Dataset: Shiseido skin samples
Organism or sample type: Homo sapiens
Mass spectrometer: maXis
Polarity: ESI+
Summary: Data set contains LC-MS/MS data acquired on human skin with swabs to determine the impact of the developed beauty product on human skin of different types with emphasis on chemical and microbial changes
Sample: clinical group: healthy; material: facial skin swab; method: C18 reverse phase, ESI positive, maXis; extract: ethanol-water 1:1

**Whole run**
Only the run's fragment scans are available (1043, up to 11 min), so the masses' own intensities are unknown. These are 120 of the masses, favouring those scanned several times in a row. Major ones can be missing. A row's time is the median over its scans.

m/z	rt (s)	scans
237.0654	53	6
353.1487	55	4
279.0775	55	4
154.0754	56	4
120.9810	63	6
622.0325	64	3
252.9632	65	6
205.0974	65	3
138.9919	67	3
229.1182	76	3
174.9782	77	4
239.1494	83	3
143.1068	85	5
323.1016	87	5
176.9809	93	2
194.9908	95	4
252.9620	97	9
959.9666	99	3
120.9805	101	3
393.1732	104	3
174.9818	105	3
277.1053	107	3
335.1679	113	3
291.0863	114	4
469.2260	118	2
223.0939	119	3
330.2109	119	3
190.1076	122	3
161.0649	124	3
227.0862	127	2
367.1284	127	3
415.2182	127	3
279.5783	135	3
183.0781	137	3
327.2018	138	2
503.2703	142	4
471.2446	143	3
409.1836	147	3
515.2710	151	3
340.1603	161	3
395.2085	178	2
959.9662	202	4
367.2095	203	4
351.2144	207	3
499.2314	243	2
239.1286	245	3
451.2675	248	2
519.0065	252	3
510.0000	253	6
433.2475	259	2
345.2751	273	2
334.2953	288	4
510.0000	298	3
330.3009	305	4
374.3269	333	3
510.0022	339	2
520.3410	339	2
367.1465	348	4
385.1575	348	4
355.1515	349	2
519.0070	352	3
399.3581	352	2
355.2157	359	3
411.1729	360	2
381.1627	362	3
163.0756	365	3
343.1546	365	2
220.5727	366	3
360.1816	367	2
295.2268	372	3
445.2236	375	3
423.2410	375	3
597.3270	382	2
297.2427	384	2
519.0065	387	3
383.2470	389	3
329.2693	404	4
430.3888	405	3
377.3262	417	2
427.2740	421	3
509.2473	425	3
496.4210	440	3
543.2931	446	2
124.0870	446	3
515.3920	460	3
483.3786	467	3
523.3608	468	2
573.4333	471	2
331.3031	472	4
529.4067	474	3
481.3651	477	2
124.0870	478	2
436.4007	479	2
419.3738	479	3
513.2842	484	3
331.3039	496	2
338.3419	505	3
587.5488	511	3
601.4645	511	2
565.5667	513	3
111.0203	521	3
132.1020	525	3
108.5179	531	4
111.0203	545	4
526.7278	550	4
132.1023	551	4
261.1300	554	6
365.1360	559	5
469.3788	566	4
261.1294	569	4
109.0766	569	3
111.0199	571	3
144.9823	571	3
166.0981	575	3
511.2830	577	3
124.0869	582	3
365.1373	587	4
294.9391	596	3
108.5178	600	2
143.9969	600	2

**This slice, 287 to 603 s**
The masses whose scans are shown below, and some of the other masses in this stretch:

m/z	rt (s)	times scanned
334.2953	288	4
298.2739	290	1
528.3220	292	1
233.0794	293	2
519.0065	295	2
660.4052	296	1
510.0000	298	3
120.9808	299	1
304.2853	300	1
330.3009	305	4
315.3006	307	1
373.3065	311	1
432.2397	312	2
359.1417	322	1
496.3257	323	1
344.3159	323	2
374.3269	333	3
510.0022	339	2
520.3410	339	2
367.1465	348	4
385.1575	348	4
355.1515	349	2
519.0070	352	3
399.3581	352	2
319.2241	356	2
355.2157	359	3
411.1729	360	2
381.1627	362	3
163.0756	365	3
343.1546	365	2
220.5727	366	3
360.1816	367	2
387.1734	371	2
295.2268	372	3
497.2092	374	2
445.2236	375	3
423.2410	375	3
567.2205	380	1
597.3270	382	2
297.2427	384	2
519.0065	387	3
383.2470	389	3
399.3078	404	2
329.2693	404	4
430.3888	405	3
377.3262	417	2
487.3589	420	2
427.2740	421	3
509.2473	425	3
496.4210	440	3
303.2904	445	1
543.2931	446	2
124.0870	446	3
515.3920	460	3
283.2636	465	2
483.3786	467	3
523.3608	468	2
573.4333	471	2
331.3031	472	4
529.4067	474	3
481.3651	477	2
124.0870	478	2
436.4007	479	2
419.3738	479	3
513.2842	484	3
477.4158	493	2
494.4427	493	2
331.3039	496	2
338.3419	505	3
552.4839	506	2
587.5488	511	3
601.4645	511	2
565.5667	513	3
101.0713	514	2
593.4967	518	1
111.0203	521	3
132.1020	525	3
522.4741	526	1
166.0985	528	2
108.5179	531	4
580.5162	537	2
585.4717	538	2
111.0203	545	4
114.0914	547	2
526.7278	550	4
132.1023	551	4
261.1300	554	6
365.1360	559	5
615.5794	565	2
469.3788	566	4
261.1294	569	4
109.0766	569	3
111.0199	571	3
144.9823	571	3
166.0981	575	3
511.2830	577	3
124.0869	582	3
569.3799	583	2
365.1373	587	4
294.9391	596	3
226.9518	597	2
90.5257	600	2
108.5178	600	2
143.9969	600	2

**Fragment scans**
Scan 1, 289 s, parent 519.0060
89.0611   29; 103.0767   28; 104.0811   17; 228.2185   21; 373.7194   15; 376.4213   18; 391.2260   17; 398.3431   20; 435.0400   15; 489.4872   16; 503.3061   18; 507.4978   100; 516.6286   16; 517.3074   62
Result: By mass alone: 104.0811 C3H10N3O+, 89.0611 C4H9O2+. Possible markers: 89.0611 (polyethylene glycol unit).

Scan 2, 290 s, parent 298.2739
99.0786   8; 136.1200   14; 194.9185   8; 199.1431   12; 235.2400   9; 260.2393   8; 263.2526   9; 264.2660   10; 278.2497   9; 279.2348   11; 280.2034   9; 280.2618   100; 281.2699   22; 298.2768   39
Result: Ion C18H36NO2+, likely [M+H]+ of C18H35NO2; structure open. (p = 0.87).
Peak formulas, by exact mass:
m/z 99.0786 C6H11O+ loss of C12H25NO
m/z 235.2400 C17H31+ loss of CH5NO2
m/z 280.2618 C18H34NO+ loss of H2O
m/z 298.2768 precursor

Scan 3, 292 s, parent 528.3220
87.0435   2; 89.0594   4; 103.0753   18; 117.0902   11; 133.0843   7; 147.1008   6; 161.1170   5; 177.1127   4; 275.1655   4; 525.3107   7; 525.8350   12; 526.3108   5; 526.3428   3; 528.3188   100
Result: By mass alone: 89.0594 C4H9O2+, 87.0435 C4H7O2+. Possible markers: 89.0594 (polyethylene glycol unit).

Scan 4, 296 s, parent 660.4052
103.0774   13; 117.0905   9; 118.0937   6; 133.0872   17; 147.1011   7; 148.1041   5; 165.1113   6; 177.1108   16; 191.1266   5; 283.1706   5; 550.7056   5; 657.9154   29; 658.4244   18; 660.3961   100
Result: Not annotated.

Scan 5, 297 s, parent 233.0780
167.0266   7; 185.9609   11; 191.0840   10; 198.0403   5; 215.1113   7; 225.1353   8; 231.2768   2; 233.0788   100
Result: Best ion formula, uncertain: C11H14NaO4+.

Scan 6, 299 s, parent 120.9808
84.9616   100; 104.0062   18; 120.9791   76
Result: Likely inorganic or metal-containing ion. A better scan would help confirm this. (p = 0.76)

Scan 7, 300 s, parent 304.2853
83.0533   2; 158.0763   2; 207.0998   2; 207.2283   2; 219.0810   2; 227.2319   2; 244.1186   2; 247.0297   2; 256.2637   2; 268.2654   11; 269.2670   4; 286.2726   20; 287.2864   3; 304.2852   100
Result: Ion C17H38NO3+, likely [M+H]+ of C17H37NO3; structure open. (p = 0.76).
Peak formulas, by exact mass:
m/z 256.2637 C16H34NO+ loss of CH4O2
m/z 268.2654 C17H34NO+ loss of 2 H2O
m/z 286.2726 C17H36NO2+ loss of H2O
m/z 304.2852 precursor

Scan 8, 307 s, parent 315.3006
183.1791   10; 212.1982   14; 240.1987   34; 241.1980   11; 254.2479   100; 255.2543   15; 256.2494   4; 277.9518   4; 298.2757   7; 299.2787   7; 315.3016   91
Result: Ion C18H39N2O2+, likely [M+H]+ of C18H38N2O2; structure open. (p = 0.70).
Peak formulas, by exact mass:
m/z 254.2479 C16H32NO+ loss of C2H7NO
m/z 298.2757 C18H36NO2+ loss of NH3
m/z 315.3016 precursor
Structure candidates for C18H38N2O2 [M+H]+, most likely first:
N-[2-(2-hydroxyethylamino)ethyl]tetradecanamide, CCCCCCCCCCCCCC(=O)NCCNCCO, p=0.21
something else, p=0.79

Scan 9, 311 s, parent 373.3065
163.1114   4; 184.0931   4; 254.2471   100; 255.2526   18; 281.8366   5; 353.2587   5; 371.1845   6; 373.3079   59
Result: [M+H]+ of C20H40N2O4; a weak lead is CCCCCCCCCCCCCC(=O)NCCN(CCO)CC(=O)O or something close to it. (p = 0.56).
Peak formulas, by exact mass:
m/z 163.1114 C11H15O+
m/z 254.2471 C16H32NO+ loss of C4H9NO3
m/z 373.3079 precursor

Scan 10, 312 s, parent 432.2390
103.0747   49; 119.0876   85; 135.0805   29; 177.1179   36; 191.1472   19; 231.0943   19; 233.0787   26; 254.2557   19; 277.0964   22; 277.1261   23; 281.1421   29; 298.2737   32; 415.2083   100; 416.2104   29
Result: Best ion formula, uncertain: C24H34NO6+. (p = 0.59).
Peak formulas, by exact mass:
m/z 103.0747 C5H11O2+
m/z 119.0876 C9H11+
m/z 135.0805 C9H11O+
m/z 233.0787 C13H13O4+ loss of C11H21NO2
m/z 415.2083 C24H31O6+ loss of NH3

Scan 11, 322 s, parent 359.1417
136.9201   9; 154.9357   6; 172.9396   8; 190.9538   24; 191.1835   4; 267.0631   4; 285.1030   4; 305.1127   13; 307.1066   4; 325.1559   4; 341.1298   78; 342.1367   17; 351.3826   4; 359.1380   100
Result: Precursor loses H2O to 341.1298, 3 H2O to 305.1127.

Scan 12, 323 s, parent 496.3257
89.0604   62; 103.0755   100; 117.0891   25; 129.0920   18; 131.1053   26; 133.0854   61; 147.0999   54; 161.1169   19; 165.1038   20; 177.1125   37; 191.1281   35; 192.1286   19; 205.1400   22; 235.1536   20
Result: By mass alone: 89.0604 C4H9O2+. Possible markers: 89.0604 (polyethylene glycol unit).

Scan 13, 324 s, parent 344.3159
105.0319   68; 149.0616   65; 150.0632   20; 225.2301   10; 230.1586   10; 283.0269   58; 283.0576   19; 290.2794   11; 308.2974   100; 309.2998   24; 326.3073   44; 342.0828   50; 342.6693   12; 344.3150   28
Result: Composition C20H42NO3+; not identified further. A better scan would help confirm this. Much of the strong signal is not assigned to this ion.

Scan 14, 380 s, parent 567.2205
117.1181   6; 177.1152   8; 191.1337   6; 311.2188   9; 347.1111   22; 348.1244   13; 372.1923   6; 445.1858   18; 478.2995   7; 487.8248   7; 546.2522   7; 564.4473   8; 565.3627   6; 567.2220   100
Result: Best ion formula, uncertain: C29H36NaO10+.

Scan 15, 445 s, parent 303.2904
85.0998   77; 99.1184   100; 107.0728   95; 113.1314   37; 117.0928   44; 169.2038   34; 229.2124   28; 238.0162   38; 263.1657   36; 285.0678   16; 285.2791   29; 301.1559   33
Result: Precursor loses H2O to 285.2791. By mass alone: 117.0928 C6H13O2+, 113.1314 C8H17+, 99.1184 C7H15+, 85.0998 C6H13+.

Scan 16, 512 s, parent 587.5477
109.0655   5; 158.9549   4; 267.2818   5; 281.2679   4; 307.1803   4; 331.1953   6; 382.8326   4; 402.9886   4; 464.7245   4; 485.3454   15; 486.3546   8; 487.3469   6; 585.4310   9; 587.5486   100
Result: Composition C36H72N2NaO2+; not identified further. This ion alone may not settle the call.

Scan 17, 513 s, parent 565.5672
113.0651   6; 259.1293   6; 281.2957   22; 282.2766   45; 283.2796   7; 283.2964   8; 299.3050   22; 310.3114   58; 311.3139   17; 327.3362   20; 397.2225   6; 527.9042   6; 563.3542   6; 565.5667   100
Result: [M+H]+ of C36H72N2O2; a weak lead is N-[2-(hexadecanoylamino)ethyl]octadecanamide, CCCCCCCCCCCCCCCCCC(=O)NCCNC(=O)CCCCCCCCCCCCCCC or something close to it. (p = 0.70).
Peak formulas, by exact mass:
m/z 281.2957 C18H37N2+
m/z 282.2766 C18H36NO+
m/z 299.3050 C18H39N2O+
m/z 310.3114 C20H40NO+
m/z 327.3362 C20H43N2O+
m/z 565.5667 precursor

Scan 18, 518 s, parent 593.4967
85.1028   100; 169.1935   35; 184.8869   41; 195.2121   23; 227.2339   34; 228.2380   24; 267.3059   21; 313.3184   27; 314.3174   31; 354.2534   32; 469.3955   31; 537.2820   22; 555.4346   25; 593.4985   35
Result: By mass alone: 169.1935 C12H25+, 85.1028 C6H13+.

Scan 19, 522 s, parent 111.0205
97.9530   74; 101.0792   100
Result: Best ion formula, uncertain: C2H8O3P+. A better scan would help confirm this.

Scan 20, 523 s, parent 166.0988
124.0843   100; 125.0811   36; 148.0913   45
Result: Composition C8H12N3O+; not identified further. A better scan would help confirm this.

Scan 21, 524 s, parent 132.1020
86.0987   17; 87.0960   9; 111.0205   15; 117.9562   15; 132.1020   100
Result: Composition C6H14NO2+; not identified further.

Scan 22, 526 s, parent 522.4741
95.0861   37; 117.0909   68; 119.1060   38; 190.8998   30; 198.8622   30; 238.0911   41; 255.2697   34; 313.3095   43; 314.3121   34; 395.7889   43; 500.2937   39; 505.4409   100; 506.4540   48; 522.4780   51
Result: By mass alone: 119.1060 C6H15O2+, 95.0861 C7H11+.

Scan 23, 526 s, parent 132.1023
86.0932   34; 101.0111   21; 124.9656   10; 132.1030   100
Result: Composition C6H14NO2+; not identified further.

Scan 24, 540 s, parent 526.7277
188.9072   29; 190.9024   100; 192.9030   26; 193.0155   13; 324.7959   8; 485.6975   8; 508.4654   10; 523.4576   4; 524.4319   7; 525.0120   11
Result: Likely inorganic or metal-containing ion. A better scan would help confirm this. (p = 0.76)

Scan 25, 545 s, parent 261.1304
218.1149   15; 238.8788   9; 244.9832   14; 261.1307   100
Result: Composition C10H22NaO6+; not identified further. This ion alone may not settle the call.

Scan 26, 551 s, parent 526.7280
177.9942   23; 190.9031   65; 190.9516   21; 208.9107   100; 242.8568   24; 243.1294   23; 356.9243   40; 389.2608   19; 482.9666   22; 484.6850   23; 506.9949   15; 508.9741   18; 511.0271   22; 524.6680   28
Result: Likely inorganic or metal-containing ion. A better scan would help confirm this. (p = 0.69)

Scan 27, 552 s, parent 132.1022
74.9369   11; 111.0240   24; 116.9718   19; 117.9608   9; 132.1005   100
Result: Composition C6H14NO2+; not identified further.

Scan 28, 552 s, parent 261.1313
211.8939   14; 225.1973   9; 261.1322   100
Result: Composition C10H22NaO6+; not identified further. This ion alone may not settle the call.

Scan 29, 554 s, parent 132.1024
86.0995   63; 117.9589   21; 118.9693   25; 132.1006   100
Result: Composition C6H14NO2+; not identified further.

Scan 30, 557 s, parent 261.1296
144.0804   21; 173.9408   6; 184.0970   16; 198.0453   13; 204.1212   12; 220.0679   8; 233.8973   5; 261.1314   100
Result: Best ion formula, uncertain: C10H22NaO6+. This ion alone may not settle the call.

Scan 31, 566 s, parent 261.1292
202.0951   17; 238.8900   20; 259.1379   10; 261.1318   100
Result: Best ion formula, uncertain: C10H22NaO6+. This ion alone may not settle the call.

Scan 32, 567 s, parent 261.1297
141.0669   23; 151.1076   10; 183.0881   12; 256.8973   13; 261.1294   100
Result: Tentatively pentaethylene glycol, OCCOCCOCCOCCOCCO (C10H22O6, [M+Na]+). This ion alone may not settle the call. (p = 0.63).
Peak formulas, by exact mass:
m/z 151.1076 C8H16NaO+ loss of C2H6O5
m/z 183.0881 C6H15O6+ loss of C4H7Na
m/z 261.1294 precursor

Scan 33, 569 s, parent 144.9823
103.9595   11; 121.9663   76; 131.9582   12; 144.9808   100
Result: Probably not a sample metabolite as such: iron adduct ion, FeC3H7NO2+. (p = 0.95)

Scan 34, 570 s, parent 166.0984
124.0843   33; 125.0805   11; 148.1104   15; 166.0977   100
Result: Best ion formula, uncertain: C8H12N3O+. A better scan would help confirm this.

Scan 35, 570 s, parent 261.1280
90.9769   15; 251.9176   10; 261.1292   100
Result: Best ion formula, uncertain: C10H22NaO6+. This ion alone may not settle the call.

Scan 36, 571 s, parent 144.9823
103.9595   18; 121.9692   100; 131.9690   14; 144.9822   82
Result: Likely inorganic or metal-containing ion. (p = 0.80)

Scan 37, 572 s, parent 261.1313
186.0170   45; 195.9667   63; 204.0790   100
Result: Best ion formula, uncertain: C10H22NaO6+. This ion alone may not settle the call.

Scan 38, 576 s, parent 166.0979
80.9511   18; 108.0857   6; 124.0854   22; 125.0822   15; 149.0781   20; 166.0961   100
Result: Best ion formula, uncertain: C8H12N3O+. A better scan would help confirm this.

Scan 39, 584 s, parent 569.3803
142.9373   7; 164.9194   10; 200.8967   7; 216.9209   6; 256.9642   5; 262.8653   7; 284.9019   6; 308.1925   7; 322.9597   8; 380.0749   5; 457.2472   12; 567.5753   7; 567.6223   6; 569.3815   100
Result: Composition C33H54NaO6+; not identified further. This ion alone may not settle the call.

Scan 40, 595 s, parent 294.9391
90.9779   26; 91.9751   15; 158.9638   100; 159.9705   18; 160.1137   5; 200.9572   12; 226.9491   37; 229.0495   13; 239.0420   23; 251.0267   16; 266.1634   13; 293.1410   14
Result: Likely salt cluster ion. (p = 0.97)

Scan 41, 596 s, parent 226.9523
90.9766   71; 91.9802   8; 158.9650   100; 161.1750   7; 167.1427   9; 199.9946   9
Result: Likely salt cluster ion. (p = 0.80)

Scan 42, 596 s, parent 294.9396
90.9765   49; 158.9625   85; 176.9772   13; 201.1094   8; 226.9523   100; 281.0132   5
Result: Likely salt cluster ion. (p = 0.97)

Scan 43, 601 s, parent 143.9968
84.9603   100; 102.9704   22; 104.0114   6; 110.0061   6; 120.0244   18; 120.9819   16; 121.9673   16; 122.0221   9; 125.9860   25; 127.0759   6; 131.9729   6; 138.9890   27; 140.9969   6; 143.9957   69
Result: Likely inorganic or metal-containing ion. (p = 0.80)

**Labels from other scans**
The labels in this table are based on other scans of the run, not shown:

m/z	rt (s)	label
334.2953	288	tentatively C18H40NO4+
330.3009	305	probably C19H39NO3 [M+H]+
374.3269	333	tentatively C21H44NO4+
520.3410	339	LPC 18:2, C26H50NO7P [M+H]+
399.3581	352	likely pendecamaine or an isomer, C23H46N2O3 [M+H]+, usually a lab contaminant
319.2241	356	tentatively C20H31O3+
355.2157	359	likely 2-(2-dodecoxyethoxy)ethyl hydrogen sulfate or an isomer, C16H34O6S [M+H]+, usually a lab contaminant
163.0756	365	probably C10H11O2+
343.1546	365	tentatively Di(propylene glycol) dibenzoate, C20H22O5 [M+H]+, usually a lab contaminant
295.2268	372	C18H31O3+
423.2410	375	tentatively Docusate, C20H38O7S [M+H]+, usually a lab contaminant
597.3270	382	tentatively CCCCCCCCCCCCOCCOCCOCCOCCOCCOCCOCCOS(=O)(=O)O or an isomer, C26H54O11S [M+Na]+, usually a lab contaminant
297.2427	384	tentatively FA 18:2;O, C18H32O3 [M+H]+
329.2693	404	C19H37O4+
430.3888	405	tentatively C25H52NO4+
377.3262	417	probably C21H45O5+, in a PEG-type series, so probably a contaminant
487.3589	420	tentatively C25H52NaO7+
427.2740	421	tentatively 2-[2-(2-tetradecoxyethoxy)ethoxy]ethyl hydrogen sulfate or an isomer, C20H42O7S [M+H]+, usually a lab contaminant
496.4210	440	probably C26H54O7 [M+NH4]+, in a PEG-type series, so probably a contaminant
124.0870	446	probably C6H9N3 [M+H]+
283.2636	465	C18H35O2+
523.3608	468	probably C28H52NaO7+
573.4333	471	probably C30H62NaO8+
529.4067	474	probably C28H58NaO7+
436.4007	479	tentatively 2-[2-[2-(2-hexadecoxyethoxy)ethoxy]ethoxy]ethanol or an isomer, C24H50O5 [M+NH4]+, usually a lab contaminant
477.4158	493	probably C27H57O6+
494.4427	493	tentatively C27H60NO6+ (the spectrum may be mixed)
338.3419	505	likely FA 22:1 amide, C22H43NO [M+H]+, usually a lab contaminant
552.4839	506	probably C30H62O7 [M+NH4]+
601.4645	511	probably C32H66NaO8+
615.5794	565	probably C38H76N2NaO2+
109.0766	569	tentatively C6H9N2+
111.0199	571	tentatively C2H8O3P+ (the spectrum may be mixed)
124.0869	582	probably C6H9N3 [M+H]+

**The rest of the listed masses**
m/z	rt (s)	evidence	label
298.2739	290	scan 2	probably C18H35NO2 [M+H]+
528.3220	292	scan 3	unlabelled
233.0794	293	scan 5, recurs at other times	tentatively C11H14NaO4+ (perhaps background, or a peak's tail)
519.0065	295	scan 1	unlabelled
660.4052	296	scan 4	unlabelled
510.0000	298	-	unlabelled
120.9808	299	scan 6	probably an inorganic or metal-containing ion
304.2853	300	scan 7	probably C17H37NO3 [M+H]+
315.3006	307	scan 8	probably C18H38N2O2 [M+H]+
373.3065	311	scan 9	tentatively CCCCCCCCCCCCCC(=O)NCCN(CCO)CC(=O)O or an isomer, C20H40N2O4 [M+H]+, usually a lab contaminant
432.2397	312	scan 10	tentatively C24H34NO6+
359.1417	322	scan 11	unlabelled
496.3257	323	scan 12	unlabelled
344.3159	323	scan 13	probably C20H42NO3+ (the spectrum may be mixed)
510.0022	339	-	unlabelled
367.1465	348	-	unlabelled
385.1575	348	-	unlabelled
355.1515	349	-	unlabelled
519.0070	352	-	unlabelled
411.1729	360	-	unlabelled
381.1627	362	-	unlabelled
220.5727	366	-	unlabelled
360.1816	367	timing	probably [M+NH4]+ of the molecule that gives 343.1546 (tentatively Di(propylene glycol) dibenzoate), usually a lab contaminant
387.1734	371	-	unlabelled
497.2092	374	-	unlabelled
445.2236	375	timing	probably [M+Na]+ of the molecule that gives 423.2410 (tentatively Docusate), usually a lab contaminant
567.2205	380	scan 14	tentatively C29H36NaO10+
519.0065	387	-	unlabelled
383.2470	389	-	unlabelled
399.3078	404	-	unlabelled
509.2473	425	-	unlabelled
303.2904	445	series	likely a PEG-type polymer or detergent, one of a series with steps of C2H4O
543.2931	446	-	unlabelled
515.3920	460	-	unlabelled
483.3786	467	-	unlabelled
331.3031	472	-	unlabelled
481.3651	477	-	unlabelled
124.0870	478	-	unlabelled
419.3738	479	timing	probably [M+H]+ of the molecule that gives 436.4007 (C24H50O5), usually a lab contaminant
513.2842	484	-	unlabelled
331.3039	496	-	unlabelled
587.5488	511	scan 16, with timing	probably [M+Na]+ of the molecule that gives 565.5667 (tentatively N-[2-(hexadecanoylamino)ethyl]octadecanamide or an isomer), usually a lab contaminant
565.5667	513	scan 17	tentatively N-[2-(hexadecanoylamino)ethyl]octadecanamide or an isomer, C36H72N2O2 [M+H]+, usually a lab contaminant
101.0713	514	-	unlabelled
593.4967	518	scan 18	unlabelled
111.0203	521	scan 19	tentatively C2H8O3P+
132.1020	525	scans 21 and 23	probably C6H14NO2+
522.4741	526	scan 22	unlabelled
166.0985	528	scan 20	probably C8H12N3O+
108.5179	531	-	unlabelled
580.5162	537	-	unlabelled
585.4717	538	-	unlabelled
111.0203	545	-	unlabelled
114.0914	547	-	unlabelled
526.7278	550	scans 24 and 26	probably an inorganic or metal-containing ion
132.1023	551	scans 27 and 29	probably C6H14NO2+
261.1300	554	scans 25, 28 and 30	probably C10H22NaO6+
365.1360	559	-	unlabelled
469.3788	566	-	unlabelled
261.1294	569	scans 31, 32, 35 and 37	tentatively pentaethylene glycol, C10H22O6 [M+Na]+, usually a lab contaminant
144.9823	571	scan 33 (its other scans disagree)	probably an iron adduct ion
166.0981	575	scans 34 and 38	tentatively C8H12N3O+
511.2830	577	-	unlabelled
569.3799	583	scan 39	probably C33H54NaO6+
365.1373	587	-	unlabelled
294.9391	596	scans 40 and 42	probably a salt cluster ion
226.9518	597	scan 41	probably a salt cluster ion
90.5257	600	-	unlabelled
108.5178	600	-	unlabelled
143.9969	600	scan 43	probably an inorganic or metal-containing ion

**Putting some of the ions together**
- At 365 s, 2 masses probably come from one molecule, tentatively Di(propylene glycol) dibenzoate (C20H22O5), usually a lab contaminant: 343.1546 [M+H]+ and 360.1816 [M+NH4]+.
- At 375 s, 2 masses probably come from one molecule, tentatively Docusate (C20H38O7S), usually a lab contaminant: 423.2410 [M+H]+ and 445.2236 [M+Na]+.
- At 479 s, 2 masses probably come from one molecule, tentatively 2-[2-[2-(2-hexadecoxyethoxy)ethoxy]ethoxy]ethanol or an isomer (C24H50O5), usually a lab contaminant: 436.4007 [M+NH4]+ and 419.3738 [M+H]+.
- At 513 s, 2 masses probably come from one molecule, tentatively N-[2-(hexadecanoylamino)ethyl]octadecanamide or an isomer (C36H72N2O2), usually a lab contaminant: 565.5667 [M+H]+ and 587.5488 [M+Na]+.